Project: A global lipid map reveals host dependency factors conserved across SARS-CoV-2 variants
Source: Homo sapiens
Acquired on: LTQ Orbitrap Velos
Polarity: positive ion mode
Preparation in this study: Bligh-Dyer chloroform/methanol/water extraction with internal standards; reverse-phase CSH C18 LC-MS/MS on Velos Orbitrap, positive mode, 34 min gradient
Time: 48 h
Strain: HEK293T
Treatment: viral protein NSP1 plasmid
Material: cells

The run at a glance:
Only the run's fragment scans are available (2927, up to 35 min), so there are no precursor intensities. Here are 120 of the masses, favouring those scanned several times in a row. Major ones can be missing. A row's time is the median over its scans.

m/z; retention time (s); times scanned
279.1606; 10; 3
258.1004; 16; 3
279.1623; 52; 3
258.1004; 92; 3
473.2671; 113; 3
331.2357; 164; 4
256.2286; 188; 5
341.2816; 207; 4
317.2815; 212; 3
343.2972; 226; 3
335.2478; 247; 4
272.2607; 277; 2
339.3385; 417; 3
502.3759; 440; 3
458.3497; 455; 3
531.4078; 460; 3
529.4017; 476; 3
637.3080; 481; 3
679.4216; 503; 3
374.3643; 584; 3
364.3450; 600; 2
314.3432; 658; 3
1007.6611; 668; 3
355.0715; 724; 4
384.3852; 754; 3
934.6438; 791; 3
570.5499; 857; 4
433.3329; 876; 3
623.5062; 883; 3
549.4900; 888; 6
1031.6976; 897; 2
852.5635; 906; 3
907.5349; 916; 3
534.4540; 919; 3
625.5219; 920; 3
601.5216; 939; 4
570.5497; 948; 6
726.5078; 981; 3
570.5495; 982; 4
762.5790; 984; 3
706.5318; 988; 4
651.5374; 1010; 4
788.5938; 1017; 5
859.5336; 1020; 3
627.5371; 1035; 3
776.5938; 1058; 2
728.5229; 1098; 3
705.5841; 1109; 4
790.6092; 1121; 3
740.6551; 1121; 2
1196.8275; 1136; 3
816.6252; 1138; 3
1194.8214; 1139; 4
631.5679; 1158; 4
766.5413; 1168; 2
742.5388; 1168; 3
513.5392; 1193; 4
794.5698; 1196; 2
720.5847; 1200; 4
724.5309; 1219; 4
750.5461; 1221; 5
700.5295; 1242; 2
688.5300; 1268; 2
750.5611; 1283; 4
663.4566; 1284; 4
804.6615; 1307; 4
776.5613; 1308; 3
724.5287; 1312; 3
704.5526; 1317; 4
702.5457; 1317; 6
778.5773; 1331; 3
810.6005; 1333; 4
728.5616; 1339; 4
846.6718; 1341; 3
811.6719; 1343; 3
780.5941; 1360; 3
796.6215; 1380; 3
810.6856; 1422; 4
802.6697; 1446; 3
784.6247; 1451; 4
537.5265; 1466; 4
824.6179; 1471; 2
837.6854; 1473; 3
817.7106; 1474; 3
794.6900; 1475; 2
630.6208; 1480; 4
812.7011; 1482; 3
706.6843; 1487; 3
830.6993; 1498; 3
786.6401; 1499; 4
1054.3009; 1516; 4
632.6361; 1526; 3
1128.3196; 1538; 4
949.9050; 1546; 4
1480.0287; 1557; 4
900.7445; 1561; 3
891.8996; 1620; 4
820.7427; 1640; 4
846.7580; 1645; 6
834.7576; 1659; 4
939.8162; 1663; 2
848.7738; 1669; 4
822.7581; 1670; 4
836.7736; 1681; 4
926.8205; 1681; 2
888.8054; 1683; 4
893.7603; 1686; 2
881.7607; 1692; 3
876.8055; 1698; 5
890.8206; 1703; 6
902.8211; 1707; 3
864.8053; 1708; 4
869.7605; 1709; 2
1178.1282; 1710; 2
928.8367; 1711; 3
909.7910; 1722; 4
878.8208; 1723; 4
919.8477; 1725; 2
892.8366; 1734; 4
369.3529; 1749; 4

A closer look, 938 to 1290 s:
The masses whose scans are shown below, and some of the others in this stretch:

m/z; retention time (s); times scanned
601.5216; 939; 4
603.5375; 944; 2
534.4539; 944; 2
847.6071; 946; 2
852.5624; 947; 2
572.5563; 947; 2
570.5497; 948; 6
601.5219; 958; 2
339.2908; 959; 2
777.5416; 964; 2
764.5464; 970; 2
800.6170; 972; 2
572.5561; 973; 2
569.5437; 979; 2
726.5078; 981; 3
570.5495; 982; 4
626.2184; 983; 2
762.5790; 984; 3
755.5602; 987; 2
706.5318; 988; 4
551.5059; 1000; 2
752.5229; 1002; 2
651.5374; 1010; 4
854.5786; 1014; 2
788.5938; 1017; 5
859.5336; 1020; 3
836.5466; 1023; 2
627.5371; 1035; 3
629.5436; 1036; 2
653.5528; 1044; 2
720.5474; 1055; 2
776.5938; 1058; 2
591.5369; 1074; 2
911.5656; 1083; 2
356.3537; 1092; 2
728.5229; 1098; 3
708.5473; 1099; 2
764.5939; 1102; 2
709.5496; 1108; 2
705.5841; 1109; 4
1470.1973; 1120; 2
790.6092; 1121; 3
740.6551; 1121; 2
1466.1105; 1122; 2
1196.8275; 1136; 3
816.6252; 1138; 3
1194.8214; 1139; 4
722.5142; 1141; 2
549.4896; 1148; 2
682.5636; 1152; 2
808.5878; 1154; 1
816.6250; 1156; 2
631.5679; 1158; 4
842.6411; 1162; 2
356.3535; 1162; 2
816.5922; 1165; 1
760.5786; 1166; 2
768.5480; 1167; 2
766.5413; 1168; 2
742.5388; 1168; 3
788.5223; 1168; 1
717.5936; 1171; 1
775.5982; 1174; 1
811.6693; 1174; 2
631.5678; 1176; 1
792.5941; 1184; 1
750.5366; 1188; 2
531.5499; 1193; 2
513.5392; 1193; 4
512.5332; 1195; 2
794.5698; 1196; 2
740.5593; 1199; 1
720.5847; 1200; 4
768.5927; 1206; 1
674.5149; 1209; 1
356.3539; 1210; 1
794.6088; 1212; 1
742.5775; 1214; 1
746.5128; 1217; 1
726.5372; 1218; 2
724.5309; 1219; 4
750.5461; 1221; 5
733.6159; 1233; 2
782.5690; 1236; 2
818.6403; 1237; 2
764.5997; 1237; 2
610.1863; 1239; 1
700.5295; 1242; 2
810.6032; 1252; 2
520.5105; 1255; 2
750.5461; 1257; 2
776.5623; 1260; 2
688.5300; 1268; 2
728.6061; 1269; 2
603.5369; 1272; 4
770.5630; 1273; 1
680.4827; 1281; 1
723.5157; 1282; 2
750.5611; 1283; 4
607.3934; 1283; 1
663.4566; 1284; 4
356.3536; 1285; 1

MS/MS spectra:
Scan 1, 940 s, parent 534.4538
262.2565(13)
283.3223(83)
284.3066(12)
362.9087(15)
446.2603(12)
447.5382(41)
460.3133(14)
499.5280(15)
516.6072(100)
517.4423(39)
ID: Tentative composition C33H60NO4+. A better scan would help confirm this. Some main peaks are unassigned, so the spectrum may be mixed.

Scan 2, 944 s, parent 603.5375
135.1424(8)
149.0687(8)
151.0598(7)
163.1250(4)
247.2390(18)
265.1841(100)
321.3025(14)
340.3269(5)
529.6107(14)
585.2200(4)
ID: Tentative composition C39H71O4+. Some main peaks are unassigned, so the spectrum may be mixed.

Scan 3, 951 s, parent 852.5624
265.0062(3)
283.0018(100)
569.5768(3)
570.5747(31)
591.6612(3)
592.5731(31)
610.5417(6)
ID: Tentative composition C43H83NO13P+. A better scan would help confirm this. Estimated probability 0.76.
Peak assignments:
- m/z 283.0018 C11H8O7P+
- m/z 610.5417 C37H72NO5+

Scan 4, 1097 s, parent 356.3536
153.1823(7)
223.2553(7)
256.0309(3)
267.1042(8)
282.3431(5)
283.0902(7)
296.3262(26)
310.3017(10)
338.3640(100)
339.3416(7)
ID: Tentative composition C22H46NO2+. Some main peaks are unassigned, so the spectrum may be mixed.

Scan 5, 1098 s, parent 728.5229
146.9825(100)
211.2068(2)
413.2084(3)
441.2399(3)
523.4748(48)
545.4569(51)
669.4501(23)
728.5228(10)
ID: Likely formula C38H76NO8P ([M+Na]+, ion C38H76NNaO8P+). Estimated probability 0.90.
Peak assignments:
- m/z 146.9825 C2H5NaO4P+
- m/z 523.4748 C33H63O4+
- m/z 669.4501 C35H67NaO8P+ (loss of C3H9N)
- m/z 728.5228 precursor

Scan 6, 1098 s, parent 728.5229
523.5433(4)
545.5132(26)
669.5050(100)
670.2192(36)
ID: Composition C38H76NNaO8P+; not identified further. A better scan would help confirm this.

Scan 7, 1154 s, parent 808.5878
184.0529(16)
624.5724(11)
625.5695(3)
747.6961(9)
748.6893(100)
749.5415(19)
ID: Tentative composition C46H83NO8P+. Some main peaks are unassigned, so the spectrum may be mixed.

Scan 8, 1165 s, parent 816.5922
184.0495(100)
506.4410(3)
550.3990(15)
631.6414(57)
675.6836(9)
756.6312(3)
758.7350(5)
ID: Tentative composition C48H83NO7P+. A better scan would help confirm this. Estimated probability 0.74.

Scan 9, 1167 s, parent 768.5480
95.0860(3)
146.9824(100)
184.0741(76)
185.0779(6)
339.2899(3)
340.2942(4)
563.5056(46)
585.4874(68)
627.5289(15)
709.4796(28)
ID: Composition C43H77NO8P+; not identified further. The selected precursor is its M+2 isotope peak.

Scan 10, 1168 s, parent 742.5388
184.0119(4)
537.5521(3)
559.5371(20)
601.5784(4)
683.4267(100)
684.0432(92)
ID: Tentative composition C39H78NNaO8P+. A better scan would help confirm this. Some main peaks are unassigned, so the spectrum may be mixed.

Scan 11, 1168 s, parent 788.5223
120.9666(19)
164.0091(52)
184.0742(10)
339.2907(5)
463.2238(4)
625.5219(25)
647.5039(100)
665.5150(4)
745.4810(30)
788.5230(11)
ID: Tentative composition C43H76NNaO8P+. Estimated probability 0.84.
Peak assignments:
- m/z 164.0091 C2H8NNaO4P+
- m/z 339.2907 C21H39O3+
- m/z 647.5039 C41H68NaO4+
- m/z 745.4810 C41H71NaO8P+ (loss of C2H5N)
- m/z 788.5230 precursor

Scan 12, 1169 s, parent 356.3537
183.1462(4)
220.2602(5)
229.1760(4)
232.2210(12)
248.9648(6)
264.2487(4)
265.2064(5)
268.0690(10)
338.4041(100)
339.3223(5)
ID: Composition C22H46NO2+; not identified further. Some main peaks are unassigned, so the spectrum may be mixed.

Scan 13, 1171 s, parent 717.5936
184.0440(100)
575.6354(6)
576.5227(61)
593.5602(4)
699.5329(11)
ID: Probably SM 35:1;O2, C40H81N2O6P, as [M+H]+. A better scan would help confirm this. Estimated probability 0.76.

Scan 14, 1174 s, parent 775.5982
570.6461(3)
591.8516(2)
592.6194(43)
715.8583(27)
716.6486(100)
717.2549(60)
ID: Tentative composition C42H84N2O8P+. Some main peaks are unassigned, so the spectrum may be mixed.

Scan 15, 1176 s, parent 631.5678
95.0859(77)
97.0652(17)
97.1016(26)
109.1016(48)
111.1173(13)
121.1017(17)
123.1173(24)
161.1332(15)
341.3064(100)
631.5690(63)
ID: Likely formula C41H76O5 ([M+H-H2O]+, ion C41H75O4+). Estimated probability 0.91.
Peak assignments:
- m/z 95.0859 C7H11+
- m/z 97.0652 C6H9O+
- m/z 97.1016 C7H13+
- m/z 109.1016 C8H13+
- m/z 111.1173 C8H15+
- m/z 121.1017 C9H13+
- m/z 123.1173 C9H15+
- m/z 161.1332 C12H17+
- m/z 341.3064 C21H41O3+
- m/z 631.5690 precursor

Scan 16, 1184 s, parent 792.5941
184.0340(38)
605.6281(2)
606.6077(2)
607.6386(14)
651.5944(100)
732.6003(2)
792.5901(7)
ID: Tentative composition C46H83NO7P+. A better scan would help confirm this.

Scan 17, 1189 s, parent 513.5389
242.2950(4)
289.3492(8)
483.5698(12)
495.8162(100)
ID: Reads as inorganic or metal-containing ion. A better scan would help confirm this. Estimated probability 0.78.

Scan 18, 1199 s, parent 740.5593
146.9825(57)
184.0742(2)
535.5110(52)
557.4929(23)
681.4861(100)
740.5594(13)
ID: A weak lead: PC O-32:1, C40H80NO7P, [M+Na]+. Estimated probability 0.55.
Peak assignments:
- m/z 146.9825 C2H5NaO4P+
- m/z 535.5110 C35H67O3+
- m/z 557.4929 C35H66NaO3+
- m/z 681.4861 C37H71NaO7P+ (loss of C3H9N)
- m/z 740.5594 precursor

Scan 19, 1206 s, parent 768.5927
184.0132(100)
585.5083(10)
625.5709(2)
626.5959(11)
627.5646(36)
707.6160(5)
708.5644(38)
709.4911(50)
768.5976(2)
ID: Tentative composition C44H83NO7P+. Estimated probability 0.51.

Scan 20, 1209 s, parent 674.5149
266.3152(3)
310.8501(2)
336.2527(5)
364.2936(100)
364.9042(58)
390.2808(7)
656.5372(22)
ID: Tentative composition C37H73NO7P+. A better scan would help confirm this.

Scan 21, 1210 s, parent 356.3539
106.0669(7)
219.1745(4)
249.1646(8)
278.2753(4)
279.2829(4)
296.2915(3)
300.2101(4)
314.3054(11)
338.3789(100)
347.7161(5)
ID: Composition C22H46NO2+; not identified further. Some main peaks are unassigned, so the spectrum may be mixed.

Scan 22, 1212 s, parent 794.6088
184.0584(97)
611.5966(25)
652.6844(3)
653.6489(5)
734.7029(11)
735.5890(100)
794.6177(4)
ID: Tentative composition C46H85NO7P+. A better scan would help confirm this.

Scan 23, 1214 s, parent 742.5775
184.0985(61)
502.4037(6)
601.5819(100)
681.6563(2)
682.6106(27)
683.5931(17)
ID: Probably PC O-34:3, C42H80NO7P, as [M+H]+. Estimated probability 0.74.
Peak assignments:
- m/z 184.0985 C9H14NO3+
- m/z 502.4037 C28H57NO4P+
- m/z 601.5819 C40H75NO2+•

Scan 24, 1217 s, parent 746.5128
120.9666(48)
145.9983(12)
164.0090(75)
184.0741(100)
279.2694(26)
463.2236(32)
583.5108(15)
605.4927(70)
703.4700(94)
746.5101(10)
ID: Tentative composition C41H74NNaO7P+. A better scan would help confirm this. Estimated probability 0.71.
Peak assignments:
- m/z 145.9983 C2H6NNaO3P+
- m/z 164.0090 C2H8NNaO4P+
- m/z 279.2694 C19H35O+
- m/z 463.2236 C23H37NaO6P+
- m/z 605.4927 C39H66NaO3+
- m/z 703.4700 C39H69NaO7P+ (loss of C2H5N)
- m/z 746.5101 precursor

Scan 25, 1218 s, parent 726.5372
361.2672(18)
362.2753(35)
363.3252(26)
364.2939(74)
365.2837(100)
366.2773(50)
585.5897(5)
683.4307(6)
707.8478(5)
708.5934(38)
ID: Tentative composition C41H75NO7P+. The selected precursor is its M+2 isotope peak. Estimated probability 0.60.

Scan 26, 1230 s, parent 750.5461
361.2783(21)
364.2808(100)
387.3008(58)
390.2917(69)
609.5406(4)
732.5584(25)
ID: Composition C43H77NO7P+; not identified further. A better scan would help confirm this.

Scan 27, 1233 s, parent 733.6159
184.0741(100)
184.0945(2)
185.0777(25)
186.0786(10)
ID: Tentative composition C41H84N2O6P+. The selected precursor is its M+2 isotope peak. Estimated probability 0.88.

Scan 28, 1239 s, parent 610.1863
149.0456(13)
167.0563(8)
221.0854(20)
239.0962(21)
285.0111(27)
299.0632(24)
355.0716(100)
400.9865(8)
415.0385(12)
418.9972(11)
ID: Reads as siloxane background ion. Estimated probability 0.95.

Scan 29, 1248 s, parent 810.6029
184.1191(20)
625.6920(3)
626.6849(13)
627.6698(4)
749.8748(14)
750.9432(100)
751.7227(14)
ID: Tentative composition C46H85NO8P+. Some main peaks are unassigned, so the spectrum may be mixed.

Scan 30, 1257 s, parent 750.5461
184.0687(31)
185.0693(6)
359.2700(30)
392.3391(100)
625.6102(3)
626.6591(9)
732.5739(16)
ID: Tentative composition C43H77NO7P+.

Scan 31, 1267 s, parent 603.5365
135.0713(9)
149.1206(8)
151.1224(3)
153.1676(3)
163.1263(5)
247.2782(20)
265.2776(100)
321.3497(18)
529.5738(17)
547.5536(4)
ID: Composition C39H71O4+; not identified further. A better scan would help confirm this. Some main peaks are unassigned, so the spectrum may be mixed.

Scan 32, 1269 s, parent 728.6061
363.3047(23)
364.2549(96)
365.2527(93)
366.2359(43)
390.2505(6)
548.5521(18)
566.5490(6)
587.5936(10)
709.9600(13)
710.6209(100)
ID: Tentative composition C42H82NO8+. A better scan would help confirm this. Some main peaks are unassigned, so the spectrum may be mixed.

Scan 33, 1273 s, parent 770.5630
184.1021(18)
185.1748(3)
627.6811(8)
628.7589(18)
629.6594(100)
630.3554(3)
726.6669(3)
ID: Tentative composition C43H79NO8P+. The selected precursor is its M+2 isotope peak.

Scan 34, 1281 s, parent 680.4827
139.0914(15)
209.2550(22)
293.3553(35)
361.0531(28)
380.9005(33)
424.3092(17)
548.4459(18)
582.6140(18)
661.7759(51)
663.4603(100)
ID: Composition C42H67NO4P+; not identified further. This ion alone may not settle the call.

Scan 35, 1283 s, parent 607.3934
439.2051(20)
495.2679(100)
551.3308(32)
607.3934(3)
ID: Likely formula C38H55O4P ([M+H]+, ion C38H56O4P+). Estimated probability 0.88.
Peak assignments:
- m/z 439.2051 C26H32O4P+
- m/z 495.2679 C30H40O4P+
- m/z 551.3308 C34H48O4P+ (loss of C4H8)
- m/z 607.3934 precursor
Structure candidates for C38H55O4P [M+H]+, most likely first:
- CC(C)(C)c1ccc(OP(=O)(Oc2ccc(C(C)(C)C)cc2C(C)(C)C)Oc2ccc(C(C)(C)C)cc2C(C)(C)C)cc1 (in silico): 0.16
- (2-tert-butylphenyl) bis(2,4-ditert-butylphenyl) phosphate, CC(C)(C)c1ccc(OP(=O)(Oc2ccccc2C(C)(C)C)Oc2ccc(C(C)(C)C)cc2C(C)(C)C)c(C(C)(C)C)c1: 0.04
- none of these: 0.80

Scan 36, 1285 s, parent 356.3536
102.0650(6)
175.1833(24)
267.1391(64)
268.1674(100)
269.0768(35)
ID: Composition C22H46NO2+; not identified further. Some main peaks are unassigned, so the spectrum may be mixed.

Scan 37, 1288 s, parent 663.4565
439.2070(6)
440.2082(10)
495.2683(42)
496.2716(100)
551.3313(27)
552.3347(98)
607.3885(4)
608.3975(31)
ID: Likely Tris(2,4-di-tert-butylphenyl)phosphate, CC(C)(C)c1ccc(OP(=O)(Oc2ccc(C(C)(C)C)cc2C(C)(C)C)Oc2ccc(C(C)(C)C)cc2C(C)(C)C)c(C(C)(C)C)c1 (C42H63O4P, [M+H]+).

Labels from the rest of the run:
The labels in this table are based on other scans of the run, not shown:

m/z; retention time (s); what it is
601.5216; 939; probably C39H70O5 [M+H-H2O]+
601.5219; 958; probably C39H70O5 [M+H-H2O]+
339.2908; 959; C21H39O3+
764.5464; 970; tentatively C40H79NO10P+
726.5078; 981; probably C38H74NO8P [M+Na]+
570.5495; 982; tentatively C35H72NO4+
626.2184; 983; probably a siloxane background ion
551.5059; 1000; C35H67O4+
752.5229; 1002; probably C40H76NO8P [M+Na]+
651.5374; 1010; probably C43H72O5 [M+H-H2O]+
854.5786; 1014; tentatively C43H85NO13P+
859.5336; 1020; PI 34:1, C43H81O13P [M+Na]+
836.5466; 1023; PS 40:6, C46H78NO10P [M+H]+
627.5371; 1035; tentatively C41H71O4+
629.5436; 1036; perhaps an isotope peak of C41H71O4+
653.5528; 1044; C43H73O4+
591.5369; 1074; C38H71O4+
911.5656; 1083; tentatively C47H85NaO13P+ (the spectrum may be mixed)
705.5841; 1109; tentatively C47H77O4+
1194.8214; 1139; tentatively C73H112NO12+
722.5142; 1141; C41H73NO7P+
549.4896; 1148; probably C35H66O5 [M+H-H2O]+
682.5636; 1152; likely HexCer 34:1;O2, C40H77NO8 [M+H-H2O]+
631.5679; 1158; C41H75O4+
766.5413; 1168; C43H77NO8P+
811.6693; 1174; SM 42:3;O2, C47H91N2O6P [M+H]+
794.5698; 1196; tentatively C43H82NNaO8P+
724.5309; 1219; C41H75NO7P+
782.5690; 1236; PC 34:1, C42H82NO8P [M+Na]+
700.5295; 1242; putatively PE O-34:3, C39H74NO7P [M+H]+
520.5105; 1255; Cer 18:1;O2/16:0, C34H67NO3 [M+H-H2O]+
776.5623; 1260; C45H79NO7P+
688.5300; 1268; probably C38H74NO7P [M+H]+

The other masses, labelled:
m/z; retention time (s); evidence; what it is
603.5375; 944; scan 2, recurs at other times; tentatively C39H71O4+ (the spectrum may be mixed) (perhaps background, or a peak's tail)
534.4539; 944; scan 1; tentatively C33H60NO4+ (the spectrum may be mixed)
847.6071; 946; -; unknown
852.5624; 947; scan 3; tentatively C43H83NO13P+
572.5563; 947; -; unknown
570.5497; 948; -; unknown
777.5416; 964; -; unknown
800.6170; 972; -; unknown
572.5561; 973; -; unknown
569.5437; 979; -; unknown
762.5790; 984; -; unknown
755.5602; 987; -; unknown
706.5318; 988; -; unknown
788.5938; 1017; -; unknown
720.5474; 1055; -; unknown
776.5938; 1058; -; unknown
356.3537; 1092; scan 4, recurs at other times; tentatively C22H46NO2+ (the spectrum may be mixed) (perhaps background, or a peak's tail)
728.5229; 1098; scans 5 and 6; probably C38H76NO8P [M+Na]+
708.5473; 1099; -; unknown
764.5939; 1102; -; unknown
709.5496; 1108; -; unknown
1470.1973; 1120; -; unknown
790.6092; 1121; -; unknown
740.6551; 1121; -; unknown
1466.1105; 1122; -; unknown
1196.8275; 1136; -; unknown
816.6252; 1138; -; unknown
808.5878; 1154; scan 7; tentatively C46H83NO8P+ (the spectrum may be mixed)
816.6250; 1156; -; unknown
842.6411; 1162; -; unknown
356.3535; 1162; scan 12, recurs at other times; probably C22H46NO2+ (the spectrum may be mixed) (perhaps background, or a peak's tail)
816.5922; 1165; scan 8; tentatively C48H83NO7P+
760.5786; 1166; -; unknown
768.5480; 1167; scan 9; perhaps an isotope peak of C43H77NO8P+
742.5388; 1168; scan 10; tentatively C39H78NNaO8P+ (the spectrum may be mixed)
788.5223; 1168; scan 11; tentatively C43H76NNaO8P+
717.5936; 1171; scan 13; likely SM 35:1;O2, C40H81N2O6P [M+H]+
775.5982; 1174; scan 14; tentatively C42H84N2O8P+ (the spectrum may be mixed)
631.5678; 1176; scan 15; probably C41H76O5 [M+H-H2O]+
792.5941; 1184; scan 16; tentatively C46H83NO7P+
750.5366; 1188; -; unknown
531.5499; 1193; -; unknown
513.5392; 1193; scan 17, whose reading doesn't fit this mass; unknown
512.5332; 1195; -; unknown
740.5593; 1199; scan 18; tentatively PC O-32:1, C40H80NO7P [M+Na]+
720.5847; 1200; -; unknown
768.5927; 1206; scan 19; tentatively C44H83NO7P+
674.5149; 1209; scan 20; tentatively C37H73NO7P+
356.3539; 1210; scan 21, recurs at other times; probably C22H46NO2+ (the spectrum may be mixed) (perhaps background, or a peak's tail)
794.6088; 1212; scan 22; tentatively C46H85NO7P+
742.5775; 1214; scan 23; likely PC O-34:3, C42H80NO7P [M+H]+
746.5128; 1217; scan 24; tentatively C41H74NNaO7P+
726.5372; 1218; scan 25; perhaps an isotope peak of C41H75NO7P+
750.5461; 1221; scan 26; probably C43H77NO7P+
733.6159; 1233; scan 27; perhaps an isotope peak of C41H84N2O6P+
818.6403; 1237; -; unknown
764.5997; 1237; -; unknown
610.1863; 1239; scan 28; probably a siloxane background ion
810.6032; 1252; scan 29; tentatively C46H85NO8P+ (the spectrum may be mixed)
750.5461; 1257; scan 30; tentatively C43H77NO7P+
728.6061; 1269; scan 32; tentatively C42H82NO8+ (the spectrum may be mixed)
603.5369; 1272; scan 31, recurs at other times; probably C39H71O4+ (the spectrum may be mixed) (perhaps background, or a peak's tail)
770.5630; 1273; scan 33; perhaps an isotope peak of C43H79NO8P+
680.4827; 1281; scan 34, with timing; probably [M+NH4]+ of the molecule that gives 663.4566 (likely Tris(2,4-di-tert-butylphenyl)phosphate), usually a lab contaminant
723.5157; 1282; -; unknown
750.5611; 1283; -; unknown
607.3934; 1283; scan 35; probably C38H55O4P [M+H]+
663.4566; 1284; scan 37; likely Tris(2,4-di-tert-butylphenyl)phosphate, C42H63O4P [M+H]+, usually a lab contaminant
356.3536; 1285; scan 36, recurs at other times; probably C22H46NO2+ (the spectrum may be mixed) (perhaps background, or a peak's tail)

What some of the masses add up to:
- At 1284 s, 2 masses probably come from one molecule, likely Tris(2,4-di-tert-butylphenyl)phosphate (C42H63O4P), usually a lab contaminant: 663.4566 [M+H]+ and 680.4827 [M+NH4]+.